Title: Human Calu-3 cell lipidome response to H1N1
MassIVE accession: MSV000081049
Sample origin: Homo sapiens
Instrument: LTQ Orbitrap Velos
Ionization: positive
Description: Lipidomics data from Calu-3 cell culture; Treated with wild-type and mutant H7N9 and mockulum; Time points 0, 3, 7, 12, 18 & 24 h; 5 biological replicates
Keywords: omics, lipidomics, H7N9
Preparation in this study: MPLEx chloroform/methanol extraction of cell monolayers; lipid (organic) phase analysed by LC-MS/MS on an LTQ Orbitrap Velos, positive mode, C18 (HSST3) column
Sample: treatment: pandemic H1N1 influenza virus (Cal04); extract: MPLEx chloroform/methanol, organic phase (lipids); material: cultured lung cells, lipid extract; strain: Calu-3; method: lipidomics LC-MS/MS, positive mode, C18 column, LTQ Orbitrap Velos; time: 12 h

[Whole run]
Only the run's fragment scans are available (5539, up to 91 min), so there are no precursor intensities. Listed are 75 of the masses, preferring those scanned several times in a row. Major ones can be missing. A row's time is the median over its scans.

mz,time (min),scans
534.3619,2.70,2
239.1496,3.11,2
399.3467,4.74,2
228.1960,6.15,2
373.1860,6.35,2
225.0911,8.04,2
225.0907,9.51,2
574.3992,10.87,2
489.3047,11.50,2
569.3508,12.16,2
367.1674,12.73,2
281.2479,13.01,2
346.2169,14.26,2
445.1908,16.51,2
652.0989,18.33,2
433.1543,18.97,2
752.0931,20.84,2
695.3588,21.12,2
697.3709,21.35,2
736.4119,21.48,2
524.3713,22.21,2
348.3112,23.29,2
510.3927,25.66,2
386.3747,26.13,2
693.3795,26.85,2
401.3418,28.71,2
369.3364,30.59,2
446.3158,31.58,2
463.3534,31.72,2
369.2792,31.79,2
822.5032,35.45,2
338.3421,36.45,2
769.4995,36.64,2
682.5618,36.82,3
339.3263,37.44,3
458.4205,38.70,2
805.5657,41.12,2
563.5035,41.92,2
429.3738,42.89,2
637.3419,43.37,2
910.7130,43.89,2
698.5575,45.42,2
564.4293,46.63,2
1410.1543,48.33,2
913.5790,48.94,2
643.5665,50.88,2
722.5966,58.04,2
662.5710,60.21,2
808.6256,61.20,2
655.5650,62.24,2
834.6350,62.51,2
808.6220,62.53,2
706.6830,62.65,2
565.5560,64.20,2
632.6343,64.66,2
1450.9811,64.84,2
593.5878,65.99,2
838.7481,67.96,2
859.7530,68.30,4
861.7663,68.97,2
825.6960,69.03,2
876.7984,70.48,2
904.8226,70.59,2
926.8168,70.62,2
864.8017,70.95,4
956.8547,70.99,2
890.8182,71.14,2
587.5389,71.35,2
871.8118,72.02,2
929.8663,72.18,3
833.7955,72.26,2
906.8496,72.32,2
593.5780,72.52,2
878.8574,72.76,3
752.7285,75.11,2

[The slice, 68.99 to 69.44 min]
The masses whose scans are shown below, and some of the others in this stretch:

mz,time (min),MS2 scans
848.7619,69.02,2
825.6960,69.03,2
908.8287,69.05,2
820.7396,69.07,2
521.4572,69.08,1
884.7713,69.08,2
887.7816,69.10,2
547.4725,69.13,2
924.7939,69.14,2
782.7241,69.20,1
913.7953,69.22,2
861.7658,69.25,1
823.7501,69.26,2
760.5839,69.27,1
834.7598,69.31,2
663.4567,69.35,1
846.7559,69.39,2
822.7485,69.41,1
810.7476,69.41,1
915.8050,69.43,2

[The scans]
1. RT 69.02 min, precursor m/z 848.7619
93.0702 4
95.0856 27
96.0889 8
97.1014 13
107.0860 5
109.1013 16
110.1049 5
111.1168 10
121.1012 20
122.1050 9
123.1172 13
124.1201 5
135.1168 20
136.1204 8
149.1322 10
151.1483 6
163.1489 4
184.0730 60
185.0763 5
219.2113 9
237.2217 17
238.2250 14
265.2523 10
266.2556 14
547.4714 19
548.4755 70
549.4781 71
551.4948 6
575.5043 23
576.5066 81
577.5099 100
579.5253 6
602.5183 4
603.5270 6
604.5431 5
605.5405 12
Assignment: Fragments with one fitting formula: 151.1483 C11H19+, 149.1322 C11H17+, 135.1168 C10H15+, 123.1172 C9H15+, 121.1012 C9H13+, 111.1168 C8H15+, 109.1013 C8H13+, 97.1014 C7H13+, 95.0856 C7H11+.

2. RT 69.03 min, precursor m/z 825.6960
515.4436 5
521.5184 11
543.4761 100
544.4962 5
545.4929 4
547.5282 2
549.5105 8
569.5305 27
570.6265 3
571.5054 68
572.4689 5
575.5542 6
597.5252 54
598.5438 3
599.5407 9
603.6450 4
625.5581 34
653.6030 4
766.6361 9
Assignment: Ion formula probably C51H94NaO6+.
Peaks: 653.6030 = C48H77+; 625.5581 = C42H73O3+; 571.5054 = C36H68NaO3+; 569.5305 = C39H69O2+

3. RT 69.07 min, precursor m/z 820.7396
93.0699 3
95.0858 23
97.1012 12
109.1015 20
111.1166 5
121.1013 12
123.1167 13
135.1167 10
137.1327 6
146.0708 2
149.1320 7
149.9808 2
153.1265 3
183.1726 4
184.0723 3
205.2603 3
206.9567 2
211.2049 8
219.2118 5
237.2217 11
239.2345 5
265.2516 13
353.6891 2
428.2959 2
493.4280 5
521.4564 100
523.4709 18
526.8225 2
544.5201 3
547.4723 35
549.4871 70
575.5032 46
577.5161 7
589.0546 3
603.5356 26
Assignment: [M+NH4]+ of TG 48:2, C51H94O6 (rule-based lipid annotation). Sum composition; the individual chains are not resolved.
Peaks: 603.5356 = C39H71O4+; 575.5032 = C37H67O4+; 549.4871 = C35H65O4+; 547.4723 = C35H63O4+; 523.4709 = C33H63O4+; 521.4564 = C33H61O4+; 493.4280 = C31H57O4+; 265.2516 = C18H33O+; 237.2217 = C16H29O+; 219.2118 = C16H27+; 211.2049 = C14H27O+; 149.1320 = C11H17+; 137.1327 = C10H17+; 135.1167 = C10H15+; 123.1167 = C9H15+; 121.1013 = C9H13+; 111.1166 = C8H15+; 109.1015 = C8H13+; 97.1012 = C7H13+; 95.0858 = C7H11+

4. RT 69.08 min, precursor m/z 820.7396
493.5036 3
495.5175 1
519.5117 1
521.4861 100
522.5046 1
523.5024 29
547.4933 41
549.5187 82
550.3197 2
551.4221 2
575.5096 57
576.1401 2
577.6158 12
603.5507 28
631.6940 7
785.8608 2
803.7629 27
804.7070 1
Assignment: Ion formula probably C51H98NO6+.

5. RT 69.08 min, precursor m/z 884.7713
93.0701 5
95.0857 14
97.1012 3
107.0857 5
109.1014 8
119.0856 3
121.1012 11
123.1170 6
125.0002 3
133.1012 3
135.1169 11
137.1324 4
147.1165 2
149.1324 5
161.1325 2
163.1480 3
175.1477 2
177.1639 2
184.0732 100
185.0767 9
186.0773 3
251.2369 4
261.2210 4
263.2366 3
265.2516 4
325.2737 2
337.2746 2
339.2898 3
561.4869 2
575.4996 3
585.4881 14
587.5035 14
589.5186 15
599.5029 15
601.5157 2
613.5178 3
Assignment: Fragments with one fitting formula: 149.1324 C11H17+, 135.1169 C10H15+, 123.1170 C9H15+, 121.1012 C9H13+, 109.1014 C8H13+, 95.0857 C7H11+.

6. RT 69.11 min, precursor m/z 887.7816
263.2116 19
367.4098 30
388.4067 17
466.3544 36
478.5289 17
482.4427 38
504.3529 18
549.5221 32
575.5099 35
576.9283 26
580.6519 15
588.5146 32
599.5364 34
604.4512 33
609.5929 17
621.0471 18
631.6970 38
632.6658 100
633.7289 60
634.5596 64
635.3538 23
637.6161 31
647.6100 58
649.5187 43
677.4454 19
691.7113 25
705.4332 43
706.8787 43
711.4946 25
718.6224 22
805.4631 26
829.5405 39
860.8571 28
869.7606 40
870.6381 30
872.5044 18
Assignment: Ion formula probably C55H103N2O6+. Another ion of the same compound would help confirm this.

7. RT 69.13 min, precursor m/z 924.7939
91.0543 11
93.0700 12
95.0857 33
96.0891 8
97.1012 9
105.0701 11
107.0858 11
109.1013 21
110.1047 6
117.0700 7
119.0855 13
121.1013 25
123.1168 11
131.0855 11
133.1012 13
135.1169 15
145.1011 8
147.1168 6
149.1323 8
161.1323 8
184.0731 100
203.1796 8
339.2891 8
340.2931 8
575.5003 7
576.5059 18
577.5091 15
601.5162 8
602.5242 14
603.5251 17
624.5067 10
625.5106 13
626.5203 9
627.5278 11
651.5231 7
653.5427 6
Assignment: Fragments with one fitting formula: 161.1323 C12H17+, 149.1323 C11H17+, 147.1168 C11H15+, 145.1011 C11H13+, 135.1169 C10H15+, 133.1012 C10H13+, 131.0855 C10H11+, 123.1168 C9H15+, 121.1013 C9H13+, 119.0855 C9H11+, 117.0700 C9H9+, 109.1013 C8H13+, 107.0858 C8H11+, 105.0701 C8H9+, 97.1012 C7H13+, 95.0857 C7H11+, 93.0700 C7H9+, 91.0543 C7H7+.

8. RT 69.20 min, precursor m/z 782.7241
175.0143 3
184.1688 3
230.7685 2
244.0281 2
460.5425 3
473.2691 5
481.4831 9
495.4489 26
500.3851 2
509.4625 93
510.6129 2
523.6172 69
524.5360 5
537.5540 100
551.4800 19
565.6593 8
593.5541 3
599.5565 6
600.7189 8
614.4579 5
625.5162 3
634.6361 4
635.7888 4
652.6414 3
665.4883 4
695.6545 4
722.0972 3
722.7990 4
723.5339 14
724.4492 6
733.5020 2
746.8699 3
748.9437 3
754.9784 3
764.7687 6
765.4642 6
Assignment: Ion formula probably C48H96NO6+.

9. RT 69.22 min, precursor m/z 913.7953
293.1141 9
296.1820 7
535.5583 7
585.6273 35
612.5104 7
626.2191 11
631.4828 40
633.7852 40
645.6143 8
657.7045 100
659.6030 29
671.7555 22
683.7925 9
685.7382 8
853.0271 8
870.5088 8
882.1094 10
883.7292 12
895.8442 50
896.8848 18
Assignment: Composition C57H105N2O6+; not identified further. Another ion of the same compound would help confirm this.

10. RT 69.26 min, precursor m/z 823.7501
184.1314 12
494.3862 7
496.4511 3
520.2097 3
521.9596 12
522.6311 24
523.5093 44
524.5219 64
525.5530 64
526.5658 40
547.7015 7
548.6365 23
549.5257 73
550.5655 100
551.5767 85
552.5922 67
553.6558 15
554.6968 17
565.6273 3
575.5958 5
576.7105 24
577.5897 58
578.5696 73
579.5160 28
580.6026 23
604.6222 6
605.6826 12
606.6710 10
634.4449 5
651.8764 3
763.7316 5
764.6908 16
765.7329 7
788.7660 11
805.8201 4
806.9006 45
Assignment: Ion formula probably C50H99N2O6+. Another ion of the same compound would help confirm this.

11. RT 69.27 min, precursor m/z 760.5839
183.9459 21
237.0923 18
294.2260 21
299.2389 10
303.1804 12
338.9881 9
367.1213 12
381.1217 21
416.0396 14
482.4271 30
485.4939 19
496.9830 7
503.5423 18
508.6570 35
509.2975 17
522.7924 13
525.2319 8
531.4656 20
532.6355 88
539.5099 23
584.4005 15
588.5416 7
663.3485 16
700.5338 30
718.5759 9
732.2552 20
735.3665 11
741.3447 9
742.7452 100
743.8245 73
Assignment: Ion formula probably C42H83NO8P+. This scan alone may not settle the call.

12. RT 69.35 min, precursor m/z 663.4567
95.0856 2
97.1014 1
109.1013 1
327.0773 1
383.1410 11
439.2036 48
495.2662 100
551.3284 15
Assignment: [M+H]+ of C42H63O4P; probably Tris(2,4-di-tert-butylphenyl)phosphate, CC(C)(C)c1ccc(OP(=O)(Oc2ccc(C(C)(C)C)cc2C(C)(C)C)Oc2ccc(C(C)(C)C)cc2C(C)(C)C)c(C(C)(C)C)c1 or a near isomer. Likely class: Organic phosphoric acids and derivatives.
Possible structures for C42H63O4P [M+H]+ (probability): Tris(2,4-di-tert-butylphenyl)phosphate, CC(C)(C)c1ccc(OP(=O)(Oc2ccc(C(C)(C)C)cc2C(C)(C)C)Oc2ccc(C(C)(C)C)cc2C(C)(C)C)c(C(C)(C)C)c1 (43%); tris(3,5-ditert-butylphenyl) phosphate, CC(C)(C)c1cc(OP(=O)(Oc2cc(C(C)(C)C)cc(C(C)(C)C)c2)Oc2cc(C(C)(C)C)cc(C(C)(C)C)c2)cc(C(C)(C)C)c1 (3%); other (54%)
Peaks: 551.3284 = C34H48O4P+; 495.2662 = C30H40O4P+; 439.2036 = C26H32O4P+; 383.1410 = C22H24O4P+

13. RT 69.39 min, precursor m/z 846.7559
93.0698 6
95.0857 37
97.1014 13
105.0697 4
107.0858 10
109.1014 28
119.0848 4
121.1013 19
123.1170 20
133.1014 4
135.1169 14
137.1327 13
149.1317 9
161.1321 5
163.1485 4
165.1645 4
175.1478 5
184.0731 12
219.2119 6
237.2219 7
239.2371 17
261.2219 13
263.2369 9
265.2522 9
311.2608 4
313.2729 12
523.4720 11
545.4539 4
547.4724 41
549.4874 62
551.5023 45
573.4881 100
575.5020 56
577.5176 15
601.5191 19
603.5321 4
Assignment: Level 3: TG 50:3 | C53H96O6 | [M+NH4]+.
Peaks: 603.5321 = C39H71O4+; 601.5191 = C39H69O4+; 577.5176 = C37H69O4+; 575.5020 = C37H67O4+; 573.4881 = C37H65O4+; 551.5023 = C35H67O4+; 549.4874 = C35H65O4+; 547.4724 = C35H63O4+; 523.4720 = C33H63O4+; 313.2729 = C19H37O3+; 265.2522 = C18H33O+; 263.2369 = C18H31O+; 261.2219 = C18H29O+; 239.2371 = C16H31O+; 237.2219 = C16H29O+; 219.2119 = C16H27+; 175.1478 = C13H19+; 161.1321 = C12H17+; 149.1317 = C11H17+; 137.1327 = C10H17+; 135.1169 = C10H15+; 133.1014 = C10H13+; 123.1170 = C9H15+; 121.1013 = C9H13+; 109.1014 = C8H13+; 107.0858 = C8H11+; 97.1014 = C7H13+; 95.0857 = C7H11+; 93.0698 = C7H9+

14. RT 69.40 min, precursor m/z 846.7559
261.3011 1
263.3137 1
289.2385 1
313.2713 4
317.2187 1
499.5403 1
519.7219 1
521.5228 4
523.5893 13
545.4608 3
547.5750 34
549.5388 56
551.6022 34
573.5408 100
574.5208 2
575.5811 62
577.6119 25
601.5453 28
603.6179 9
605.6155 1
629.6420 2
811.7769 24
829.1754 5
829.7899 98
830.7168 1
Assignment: Ion formula probably C53H100NO6+.

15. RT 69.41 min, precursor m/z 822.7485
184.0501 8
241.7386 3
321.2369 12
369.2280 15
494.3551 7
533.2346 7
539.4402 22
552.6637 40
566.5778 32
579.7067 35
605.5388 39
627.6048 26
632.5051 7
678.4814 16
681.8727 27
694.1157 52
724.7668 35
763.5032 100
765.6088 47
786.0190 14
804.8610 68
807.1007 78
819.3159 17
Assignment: Ion formula probably C51H98NO6+. The selected precursor is its M+2 isotope peak.

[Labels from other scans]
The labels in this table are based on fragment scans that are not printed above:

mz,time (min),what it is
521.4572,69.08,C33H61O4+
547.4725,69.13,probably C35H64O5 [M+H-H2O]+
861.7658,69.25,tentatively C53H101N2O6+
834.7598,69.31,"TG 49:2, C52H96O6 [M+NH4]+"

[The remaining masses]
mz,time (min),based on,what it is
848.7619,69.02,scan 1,unassigned
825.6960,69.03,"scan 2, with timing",probably [M+Na]+ of the molecule that gives 820.7396 (TG 48:2)
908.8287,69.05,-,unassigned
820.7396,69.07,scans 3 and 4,"TG 48:2, C51H94O6 [M+NH4]+"
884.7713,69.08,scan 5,unassigned
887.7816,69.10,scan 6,tentatively C55H103N2O6+
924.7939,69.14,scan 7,unassigned
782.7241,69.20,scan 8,tentatively C48H96NO6+
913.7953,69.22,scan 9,probably C57H105N2O6+
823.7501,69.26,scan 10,tentatively C50H99N2O6+
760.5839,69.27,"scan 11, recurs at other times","tentatively C42H83NO8P+ (perhaps background, or a peak's tail)"
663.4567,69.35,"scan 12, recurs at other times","likely Tris(2,4-di-tert-butylphenyl)phosphate or an isomer, C42H63O4P [M+H]+, usually a lab contaminant (perhaps background, or a peak's tail)"
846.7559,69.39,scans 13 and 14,"TG 50:3, C53H96O6 [M+NH4]+"
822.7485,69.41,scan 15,perhaps an isotope peak of C51H98NO6+
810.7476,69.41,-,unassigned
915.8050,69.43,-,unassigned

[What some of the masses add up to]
- At 69.07 min, 2 masses probably come from one molecule, TG 48:2 (C51H94O6): 820.7396 [M+NH4]+ and 825.6960 [M+Na]+.